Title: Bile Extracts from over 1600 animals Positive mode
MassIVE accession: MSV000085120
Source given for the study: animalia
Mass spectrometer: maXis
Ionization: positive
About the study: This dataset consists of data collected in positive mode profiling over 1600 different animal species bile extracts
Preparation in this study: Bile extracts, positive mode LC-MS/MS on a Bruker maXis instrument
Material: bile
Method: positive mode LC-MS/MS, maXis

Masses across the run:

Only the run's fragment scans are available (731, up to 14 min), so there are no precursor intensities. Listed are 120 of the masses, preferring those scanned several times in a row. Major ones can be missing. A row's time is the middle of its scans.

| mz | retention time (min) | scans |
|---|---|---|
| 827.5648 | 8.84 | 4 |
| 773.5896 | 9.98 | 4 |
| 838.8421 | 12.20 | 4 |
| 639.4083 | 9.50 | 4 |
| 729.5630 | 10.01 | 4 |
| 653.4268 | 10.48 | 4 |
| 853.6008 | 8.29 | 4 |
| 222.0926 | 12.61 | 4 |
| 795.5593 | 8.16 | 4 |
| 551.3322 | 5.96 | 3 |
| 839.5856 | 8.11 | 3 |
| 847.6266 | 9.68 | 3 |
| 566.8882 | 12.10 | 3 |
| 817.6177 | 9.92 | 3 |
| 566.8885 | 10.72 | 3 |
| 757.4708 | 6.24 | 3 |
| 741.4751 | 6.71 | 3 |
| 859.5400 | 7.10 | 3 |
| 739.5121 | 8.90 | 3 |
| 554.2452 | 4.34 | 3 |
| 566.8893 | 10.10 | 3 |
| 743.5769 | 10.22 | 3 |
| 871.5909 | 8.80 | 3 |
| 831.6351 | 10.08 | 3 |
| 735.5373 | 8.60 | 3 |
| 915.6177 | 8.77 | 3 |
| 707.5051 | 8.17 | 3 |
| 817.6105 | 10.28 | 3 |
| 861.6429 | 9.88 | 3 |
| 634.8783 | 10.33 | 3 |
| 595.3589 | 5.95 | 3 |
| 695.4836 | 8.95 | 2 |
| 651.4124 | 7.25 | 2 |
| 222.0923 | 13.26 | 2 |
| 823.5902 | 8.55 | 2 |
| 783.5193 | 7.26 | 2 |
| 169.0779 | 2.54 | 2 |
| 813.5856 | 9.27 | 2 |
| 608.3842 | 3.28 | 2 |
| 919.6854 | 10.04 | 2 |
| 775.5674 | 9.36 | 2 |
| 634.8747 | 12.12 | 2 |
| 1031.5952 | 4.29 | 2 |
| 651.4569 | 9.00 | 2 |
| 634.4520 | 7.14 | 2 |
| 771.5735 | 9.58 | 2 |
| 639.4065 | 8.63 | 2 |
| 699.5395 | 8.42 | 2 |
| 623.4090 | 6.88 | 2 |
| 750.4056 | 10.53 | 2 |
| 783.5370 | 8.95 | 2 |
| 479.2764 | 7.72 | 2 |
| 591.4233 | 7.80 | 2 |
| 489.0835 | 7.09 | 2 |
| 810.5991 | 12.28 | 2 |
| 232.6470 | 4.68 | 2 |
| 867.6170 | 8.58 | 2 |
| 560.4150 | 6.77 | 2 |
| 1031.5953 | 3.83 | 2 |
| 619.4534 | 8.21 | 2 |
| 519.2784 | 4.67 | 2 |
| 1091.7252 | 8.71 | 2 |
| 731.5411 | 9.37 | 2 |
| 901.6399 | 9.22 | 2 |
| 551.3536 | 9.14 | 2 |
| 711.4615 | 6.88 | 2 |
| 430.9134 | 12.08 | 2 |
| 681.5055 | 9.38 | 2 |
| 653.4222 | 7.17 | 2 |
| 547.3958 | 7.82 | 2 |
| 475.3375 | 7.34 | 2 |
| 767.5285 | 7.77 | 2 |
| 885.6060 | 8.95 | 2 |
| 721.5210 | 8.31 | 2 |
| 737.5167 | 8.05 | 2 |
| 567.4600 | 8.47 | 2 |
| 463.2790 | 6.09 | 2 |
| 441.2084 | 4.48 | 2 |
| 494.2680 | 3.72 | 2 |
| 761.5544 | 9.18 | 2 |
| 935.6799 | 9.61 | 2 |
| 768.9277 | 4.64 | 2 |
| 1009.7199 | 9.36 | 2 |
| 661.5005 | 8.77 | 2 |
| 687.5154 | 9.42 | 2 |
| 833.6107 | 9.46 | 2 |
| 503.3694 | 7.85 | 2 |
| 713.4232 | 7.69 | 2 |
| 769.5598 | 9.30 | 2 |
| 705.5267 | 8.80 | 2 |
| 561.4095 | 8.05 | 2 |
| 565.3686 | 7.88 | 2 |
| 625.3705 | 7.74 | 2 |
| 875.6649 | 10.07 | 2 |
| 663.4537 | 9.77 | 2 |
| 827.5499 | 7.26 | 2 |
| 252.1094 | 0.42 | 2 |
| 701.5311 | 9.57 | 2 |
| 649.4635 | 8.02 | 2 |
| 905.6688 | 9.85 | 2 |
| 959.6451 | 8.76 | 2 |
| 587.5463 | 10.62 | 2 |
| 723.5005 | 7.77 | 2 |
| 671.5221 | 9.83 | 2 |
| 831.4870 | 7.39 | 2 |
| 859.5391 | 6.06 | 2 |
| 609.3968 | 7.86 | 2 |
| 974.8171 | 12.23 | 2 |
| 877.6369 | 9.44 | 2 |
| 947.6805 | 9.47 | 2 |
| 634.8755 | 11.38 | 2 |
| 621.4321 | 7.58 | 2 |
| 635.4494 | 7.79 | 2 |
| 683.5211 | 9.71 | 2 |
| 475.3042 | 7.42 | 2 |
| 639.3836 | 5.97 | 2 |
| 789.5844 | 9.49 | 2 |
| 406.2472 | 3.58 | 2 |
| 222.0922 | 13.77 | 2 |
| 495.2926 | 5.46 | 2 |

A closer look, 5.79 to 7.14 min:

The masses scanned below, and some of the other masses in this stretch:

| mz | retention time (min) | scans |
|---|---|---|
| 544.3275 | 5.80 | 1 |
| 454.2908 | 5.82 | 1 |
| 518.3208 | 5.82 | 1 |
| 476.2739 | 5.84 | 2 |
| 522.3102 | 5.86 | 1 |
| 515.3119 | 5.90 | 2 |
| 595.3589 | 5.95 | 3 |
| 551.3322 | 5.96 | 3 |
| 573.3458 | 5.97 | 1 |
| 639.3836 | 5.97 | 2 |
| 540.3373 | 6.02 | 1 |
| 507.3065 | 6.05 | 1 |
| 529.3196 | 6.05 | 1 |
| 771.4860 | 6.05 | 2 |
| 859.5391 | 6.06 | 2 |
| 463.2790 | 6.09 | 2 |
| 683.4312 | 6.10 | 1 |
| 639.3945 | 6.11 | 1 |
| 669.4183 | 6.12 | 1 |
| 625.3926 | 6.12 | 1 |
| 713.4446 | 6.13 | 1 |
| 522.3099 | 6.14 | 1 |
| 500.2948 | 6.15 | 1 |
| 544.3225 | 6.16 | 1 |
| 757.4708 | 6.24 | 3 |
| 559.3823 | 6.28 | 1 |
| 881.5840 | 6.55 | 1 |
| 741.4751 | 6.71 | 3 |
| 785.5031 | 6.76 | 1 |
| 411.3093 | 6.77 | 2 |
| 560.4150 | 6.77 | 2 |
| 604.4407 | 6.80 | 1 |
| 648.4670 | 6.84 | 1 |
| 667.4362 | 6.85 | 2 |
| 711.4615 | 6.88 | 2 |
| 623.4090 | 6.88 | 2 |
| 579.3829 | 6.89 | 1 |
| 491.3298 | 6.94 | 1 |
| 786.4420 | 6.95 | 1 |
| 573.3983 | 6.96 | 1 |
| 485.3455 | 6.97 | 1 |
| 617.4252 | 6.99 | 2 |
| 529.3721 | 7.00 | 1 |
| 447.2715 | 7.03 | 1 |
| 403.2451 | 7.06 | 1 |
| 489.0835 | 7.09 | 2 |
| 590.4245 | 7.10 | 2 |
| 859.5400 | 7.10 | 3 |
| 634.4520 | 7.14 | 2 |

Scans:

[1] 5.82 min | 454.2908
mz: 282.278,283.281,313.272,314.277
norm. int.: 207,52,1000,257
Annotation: LPE 16:0, C21H44NO7P, [M+H]+; lysophosphatidylethanolamine by its class-specific fragments. The spectrum gives chain length, not branching or attachment site.
Peak formulas, by exact mass:
  282.278 = C18H36NO+
  313.272 = C19H37O3+

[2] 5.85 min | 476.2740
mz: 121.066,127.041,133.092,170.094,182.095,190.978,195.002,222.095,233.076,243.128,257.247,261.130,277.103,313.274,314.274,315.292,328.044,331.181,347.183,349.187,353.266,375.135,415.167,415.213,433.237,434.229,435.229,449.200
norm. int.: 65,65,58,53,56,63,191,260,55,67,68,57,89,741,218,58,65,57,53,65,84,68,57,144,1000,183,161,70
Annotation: Elutes with scan 1, and the two masses fit one molecule, C21H44NO7P, as [M+H]+ there and [M+Na]+ here. That would make the ion C21H44NNaO7P+.
Peak formulas, by exact mass:
  121.066 = C8H9O+
  195.002 = C3H9NaO6P+
  257.247 = C16H33O2+
  313.274 = C19H37O3+
  315.292 = C19H39O3+
  353.266 = C19H38NaO4+
  434.229 = C18H38NNaO7P+ loss of C3H6

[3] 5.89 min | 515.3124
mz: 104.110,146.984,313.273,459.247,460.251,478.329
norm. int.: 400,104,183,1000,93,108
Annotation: Best ion formula, uncertain: C29H48KO5+. (p = 0.87). Likely class: Steroids and steroid derivatives. This ion alone may not settle the call.
Peak formulas, by exact mass:
  146.984 = C6H4KO2+
  313.273 = C19H37O3+
  459.247 = C25H40KO5+ loss of C4H8

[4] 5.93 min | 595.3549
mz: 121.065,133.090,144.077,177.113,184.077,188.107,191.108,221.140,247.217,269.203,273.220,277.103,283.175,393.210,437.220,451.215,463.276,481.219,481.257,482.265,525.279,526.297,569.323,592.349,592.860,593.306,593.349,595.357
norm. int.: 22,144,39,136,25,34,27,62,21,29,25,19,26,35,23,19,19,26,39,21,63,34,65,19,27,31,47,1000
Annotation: Best ion formula, uncertain: C34H52NaO7+. This ion alone may not settle the call.

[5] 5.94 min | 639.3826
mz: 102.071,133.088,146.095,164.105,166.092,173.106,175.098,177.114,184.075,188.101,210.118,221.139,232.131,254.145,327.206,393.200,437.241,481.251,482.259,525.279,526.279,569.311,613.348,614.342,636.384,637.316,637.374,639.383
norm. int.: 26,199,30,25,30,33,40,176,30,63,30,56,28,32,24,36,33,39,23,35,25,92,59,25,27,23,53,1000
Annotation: Best ion formula, uncertain: C36H56NaO8+. This ion alone may not settle the call.

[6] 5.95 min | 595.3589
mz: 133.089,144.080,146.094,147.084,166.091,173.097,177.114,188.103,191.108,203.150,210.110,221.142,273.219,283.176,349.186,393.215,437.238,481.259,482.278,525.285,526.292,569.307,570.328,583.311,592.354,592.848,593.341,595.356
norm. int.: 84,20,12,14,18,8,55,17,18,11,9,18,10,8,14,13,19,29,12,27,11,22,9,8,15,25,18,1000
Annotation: Ion formula C34H52NaO7+; adduct and structure open. This ion alone may not settle the call.

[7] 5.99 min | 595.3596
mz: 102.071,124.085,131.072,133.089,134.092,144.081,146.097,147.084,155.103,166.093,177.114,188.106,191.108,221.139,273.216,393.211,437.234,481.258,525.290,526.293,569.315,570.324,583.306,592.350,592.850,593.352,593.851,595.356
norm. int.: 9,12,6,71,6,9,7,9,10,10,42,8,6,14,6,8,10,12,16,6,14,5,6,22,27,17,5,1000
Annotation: Best ion formula, uncertain: C34H52NaO7+. This ion alone may not settle the call.

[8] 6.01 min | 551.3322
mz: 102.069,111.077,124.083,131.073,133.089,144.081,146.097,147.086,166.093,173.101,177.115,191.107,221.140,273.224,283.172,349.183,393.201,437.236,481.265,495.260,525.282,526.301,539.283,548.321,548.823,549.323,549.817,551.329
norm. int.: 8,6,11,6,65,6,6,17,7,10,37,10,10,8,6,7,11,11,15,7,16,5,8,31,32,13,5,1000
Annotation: By mass alone: 146.097 C10H12N+, 144.081 C10H10N+.

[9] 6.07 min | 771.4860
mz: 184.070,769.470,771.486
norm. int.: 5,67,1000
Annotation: Ion formula C43H73NaO8P+; adduct and structure open. This ion alone may not settle the call.

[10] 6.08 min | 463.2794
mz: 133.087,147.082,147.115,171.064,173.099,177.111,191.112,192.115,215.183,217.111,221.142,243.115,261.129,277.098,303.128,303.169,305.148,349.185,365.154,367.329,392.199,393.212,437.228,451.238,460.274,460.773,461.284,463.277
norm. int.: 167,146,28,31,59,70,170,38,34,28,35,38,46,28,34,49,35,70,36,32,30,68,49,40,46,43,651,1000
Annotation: Ion formula C23H44O7P+; adduct and structure open. This ion alone may not settle the call.

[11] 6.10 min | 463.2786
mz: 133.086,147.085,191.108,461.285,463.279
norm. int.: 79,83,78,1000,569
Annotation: Best ion formula, uncertain: C23H44O7P+. This ion alone may not settle the call. Much of the strong signal is not assigned to this ion.

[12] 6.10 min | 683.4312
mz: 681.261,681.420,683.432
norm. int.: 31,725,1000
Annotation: Formula candidates: C37H63O11+, score 0.08.

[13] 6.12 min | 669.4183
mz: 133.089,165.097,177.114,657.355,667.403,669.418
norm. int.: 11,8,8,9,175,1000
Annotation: Ion formula C34H62NaO11+; adduct and structure open. This ion alone may not settle the call.

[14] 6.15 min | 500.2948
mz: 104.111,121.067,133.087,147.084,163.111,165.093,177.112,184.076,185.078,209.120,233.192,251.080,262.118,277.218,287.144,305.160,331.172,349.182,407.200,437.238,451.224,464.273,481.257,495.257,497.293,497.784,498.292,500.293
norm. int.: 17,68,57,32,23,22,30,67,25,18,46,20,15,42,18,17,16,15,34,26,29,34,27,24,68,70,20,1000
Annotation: Neutral losses: 2 H2O to 464.273.

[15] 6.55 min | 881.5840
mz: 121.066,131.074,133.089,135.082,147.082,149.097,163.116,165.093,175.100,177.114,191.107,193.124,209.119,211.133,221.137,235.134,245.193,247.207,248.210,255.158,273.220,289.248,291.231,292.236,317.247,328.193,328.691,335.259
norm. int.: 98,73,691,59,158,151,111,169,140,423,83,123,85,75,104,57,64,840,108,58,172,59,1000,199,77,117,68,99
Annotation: [M+H]+ of C45H84O16; a weak lead is CCCCCCCCCc1ccc(OCCOCCOCCOCCOCCOCCOCCOCCOCCOCCOCCOCCOCCOCCOCCO)cc1 or something close to it. (p = 0.50).
Chance of each structure for C45H84O16 [M+H]+:
  CCCCCCCCCc1ccc(OCCOCCOCCOCCOCCOCCOCCOCCOCCOCCOCCOCCOCCOCCOCCO)cc1, p=0.40
  other, p=0.60
Peak formulas, by exact mass:
  121.066 = C8H9O+
  149.097 = C10H13O+
  191.107 = C12H15O2+
  211.133 = C12H19O3+
  221.137 = C10H21O5+
  235.134 = C14H19O3+
  247.207 = C17H27O+
  255.158 = C14H23O4+
  273.220 = C19H29O+
  291.231 = C19H31O2+
  317.247 = C21H33O2+
  335.259 = C21H35O3+

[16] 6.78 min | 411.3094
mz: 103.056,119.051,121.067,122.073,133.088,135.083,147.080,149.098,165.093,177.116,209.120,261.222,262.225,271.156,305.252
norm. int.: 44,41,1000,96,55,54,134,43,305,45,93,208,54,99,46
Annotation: Likely formula C24H42O5 ([M+H]+, ion C24H43O5+). Much of the strong signal is not assigned to this ion.

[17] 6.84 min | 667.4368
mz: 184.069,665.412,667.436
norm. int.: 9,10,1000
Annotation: Best ion formula, uncertain: C33H65NO10P+. The selected precursor is its M+1 isotope peak.

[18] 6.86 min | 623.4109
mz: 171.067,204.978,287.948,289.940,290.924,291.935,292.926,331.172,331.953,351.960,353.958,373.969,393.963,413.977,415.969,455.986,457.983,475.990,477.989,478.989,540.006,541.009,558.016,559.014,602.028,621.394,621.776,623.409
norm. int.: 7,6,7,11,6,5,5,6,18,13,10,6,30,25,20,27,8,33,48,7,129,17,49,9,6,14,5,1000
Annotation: Ion formula C35H59O9+; adduct and structure open. A better scan would help confirm this.

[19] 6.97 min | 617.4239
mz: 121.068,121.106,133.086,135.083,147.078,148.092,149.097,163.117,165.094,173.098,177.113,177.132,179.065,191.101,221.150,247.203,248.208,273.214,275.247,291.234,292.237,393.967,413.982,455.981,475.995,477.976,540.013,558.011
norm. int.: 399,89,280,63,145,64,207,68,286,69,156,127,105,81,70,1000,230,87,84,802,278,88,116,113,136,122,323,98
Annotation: Tentatively Nonoxynol-9, CCCCCCCCCc1ccc(OCCOCCOCCOCCOCCOCCOCCOCCOCCO)cc1 (C33H60O10, [M+H]+).

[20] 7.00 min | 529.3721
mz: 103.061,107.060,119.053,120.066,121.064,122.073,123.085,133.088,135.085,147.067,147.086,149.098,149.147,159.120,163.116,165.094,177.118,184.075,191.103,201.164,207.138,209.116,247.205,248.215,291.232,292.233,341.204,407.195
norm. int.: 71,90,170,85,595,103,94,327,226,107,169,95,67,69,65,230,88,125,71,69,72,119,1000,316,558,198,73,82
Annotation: Best ion formula, uncertain: C29H53O8+. (p = 0.80).
Peak formulas, by exact mass:
  121.064 = C8H9O+
  201.164 = C15H21+
  207.138 = C13H19O2+
  209.116 = C12H17O3+
  247.205 = C17H27O+
  291.232 = C19H31O2+

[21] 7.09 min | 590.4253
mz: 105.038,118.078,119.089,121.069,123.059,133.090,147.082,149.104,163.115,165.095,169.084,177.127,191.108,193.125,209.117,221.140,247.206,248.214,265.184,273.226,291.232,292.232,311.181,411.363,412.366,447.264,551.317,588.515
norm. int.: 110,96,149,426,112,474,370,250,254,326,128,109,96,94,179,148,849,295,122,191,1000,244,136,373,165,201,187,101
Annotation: Best ion formula, uncertain: C31H60NO9+. (p = 0.76). Likely class: Phenol ethers.
Peak formulas, by exact mass:
  177.127 = C12H17O+
  191.108 = C12H15O2+
  209.117 = C12H17O3+
  247.206 = C17H27O+
  291.232 = C19H31O2+
  311.181 = C24H23+
  411.363 = C29H47O+

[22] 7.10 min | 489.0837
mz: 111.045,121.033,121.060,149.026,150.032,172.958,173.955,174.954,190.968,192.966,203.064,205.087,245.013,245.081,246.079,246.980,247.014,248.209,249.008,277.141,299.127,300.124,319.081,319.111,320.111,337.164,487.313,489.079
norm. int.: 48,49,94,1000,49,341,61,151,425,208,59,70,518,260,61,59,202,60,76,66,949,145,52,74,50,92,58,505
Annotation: Likely formula C23H24Cl2O6 ([M+Na]+, ion C23H24Cl2NaO6+). (p = 0.95). Likely class: Benzene and substituted derivatives.
Peak formulas, by exact mass:
  111.045 = C6H7O2+
  205.087 = C12H13O3+
  489.079 = C23H24Cl2NaO6+ precursor

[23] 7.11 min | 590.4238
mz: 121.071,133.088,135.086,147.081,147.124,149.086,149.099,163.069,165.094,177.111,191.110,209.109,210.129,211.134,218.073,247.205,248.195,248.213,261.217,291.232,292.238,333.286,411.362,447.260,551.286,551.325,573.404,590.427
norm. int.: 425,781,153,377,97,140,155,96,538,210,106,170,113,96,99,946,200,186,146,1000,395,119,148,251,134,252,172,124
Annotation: Best ion formula, uncertain: C31H60NO9+. (p = 0.76). Likely class: Phenol ethers.
Peak formulas, by exact mass:
  147.081 = C10H11O+
  210.129 = C15H16N+
  211.134 = C12H19O3+
  247.205 = C17H27O+
  291.232 = C19H31O2+
  411.362 = C29H47O+
  447.260 = C22H39O9+
  573.404 = C31H57O9+ loss of NH3
  590.427 = C31H60NO9+ precursor

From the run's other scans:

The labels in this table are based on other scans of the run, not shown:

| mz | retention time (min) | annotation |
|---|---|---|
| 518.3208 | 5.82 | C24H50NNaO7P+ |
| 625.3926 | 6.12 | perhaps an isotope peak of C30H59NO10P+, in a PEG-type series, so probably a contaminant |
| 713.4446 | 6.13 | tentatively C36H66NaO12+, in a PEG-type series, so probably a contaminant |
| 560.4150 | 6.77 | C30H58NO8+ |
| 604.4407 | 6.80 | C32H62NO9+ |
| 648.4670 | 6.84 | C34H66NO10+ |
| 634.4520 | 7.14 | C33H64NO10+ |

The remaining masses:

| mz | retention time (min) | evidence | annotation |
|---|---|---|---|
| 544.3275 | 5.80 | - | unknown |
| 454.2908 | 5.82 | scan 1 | LPE 16:0, C21H44NO7P [M+H]+ |
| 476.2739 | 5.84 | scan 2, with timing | probably [M+Na]+ of the molecule that gives 454.2908 (LPE 16:0) |
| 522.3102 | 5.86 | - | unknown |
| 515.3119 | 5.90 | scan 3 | tentatively C29H48KO5+ |
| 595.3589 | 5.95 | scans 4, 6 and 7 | tentatively C34H52NaO7+, in a PEG-type series, so probably a contaminant |
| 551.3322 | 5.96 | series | likely a PEG-type polymer or detergent, in a series 44.026 Da apart in neutral mass |
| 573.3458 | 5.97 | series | likely a PEG-type polymer or detergent, in a series 44.026 Da apart in neutral mass |
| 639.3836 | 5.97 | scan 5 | tentatively C36H56NaO8+, in a PEG-type series, so probably a contaminant |
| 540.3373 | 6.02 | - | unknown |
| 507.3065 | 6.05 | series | likely a PEG-type polymer or detergent, in a series 44.026 Da apart in neutral mass |
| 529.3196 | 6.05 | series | likely a PEG-type polymer or detergent, in a series 44.026 Da apart in neutral mass |
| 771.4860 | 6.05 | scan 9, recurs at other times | probably C43H73NaO8P+ (perhaps background, or a peak's tail) |
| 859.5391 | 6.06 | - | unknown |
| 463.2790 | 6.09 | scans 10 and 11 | probably C23H44O7P+, in a PEG-type series, so probably a contaminant |
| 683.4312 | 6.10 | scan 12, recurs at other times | unknown (perhaps background, or a peak's tail) |
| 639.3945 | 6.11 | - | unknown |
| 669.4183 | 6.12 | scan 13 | probably C34H62NaO11+, in a PEG-type series, so probably a contaminant |
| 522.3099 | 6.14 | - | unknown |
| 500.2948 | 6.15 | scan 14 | unknown |
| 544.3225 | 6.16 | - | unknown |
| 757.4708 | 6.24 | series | likely a PEG-type polymer or detergent, in a series 44.026 Da apart in neutral mass |
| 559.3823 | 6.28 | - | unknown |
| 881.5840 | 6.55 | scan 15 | tentatively CCCCCCCCCc1ccc(OCCOCCOCCOCCOCCOCCOCCOCCOCCOCCOCCOCCOCCOCCOCCO)cc1 or an isomer, C45H84O16 [M+H]+, usually a lab contaminant |
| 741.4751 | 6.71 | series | likely a PEG-type polymer or detergent, in a series 44.026 Da apart in neutral mass |
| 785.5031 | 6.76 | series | likely a PEG-type polymer or detergent, in a series 44.026 Da apart in neutral mass |
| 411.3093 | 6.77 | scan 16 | probably C24H42O5 [M+H]+ (the spectrum may be mixed) |
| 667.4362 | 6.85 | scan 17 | perhaps an isotope peak of C33H65NO10P+ |
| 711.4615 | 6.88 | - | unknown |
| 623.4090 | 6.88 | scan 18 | probably C35H59O9+ |
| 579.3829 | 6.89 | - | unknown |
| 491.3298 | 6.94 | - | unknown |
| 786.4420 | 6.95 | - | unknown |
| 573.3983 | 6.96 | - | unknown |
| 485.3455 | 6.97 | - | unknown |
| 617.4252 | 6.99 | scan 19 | tentatively Nonoxynol-9, C33H60O10 [M+H]+, usually a lab contaminant |
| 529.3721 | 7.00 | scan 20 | tentatively C29H53O8+ |
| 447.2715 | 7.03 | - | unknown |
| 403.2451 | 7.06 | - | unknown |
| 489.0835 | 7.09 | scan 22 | probably C23H24Cl2O6 [M+Na]+ |
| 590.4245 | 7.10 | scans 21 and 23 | tentatively C31H60NO9+ |
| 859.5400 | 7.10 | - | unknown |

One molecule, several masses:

- At 5.82 min, 2 masses probably come from one molecule, LPE 16:0 (C21H44NO7P): 454.2908 [M+H]+ and 476.2739 [M+Na]+.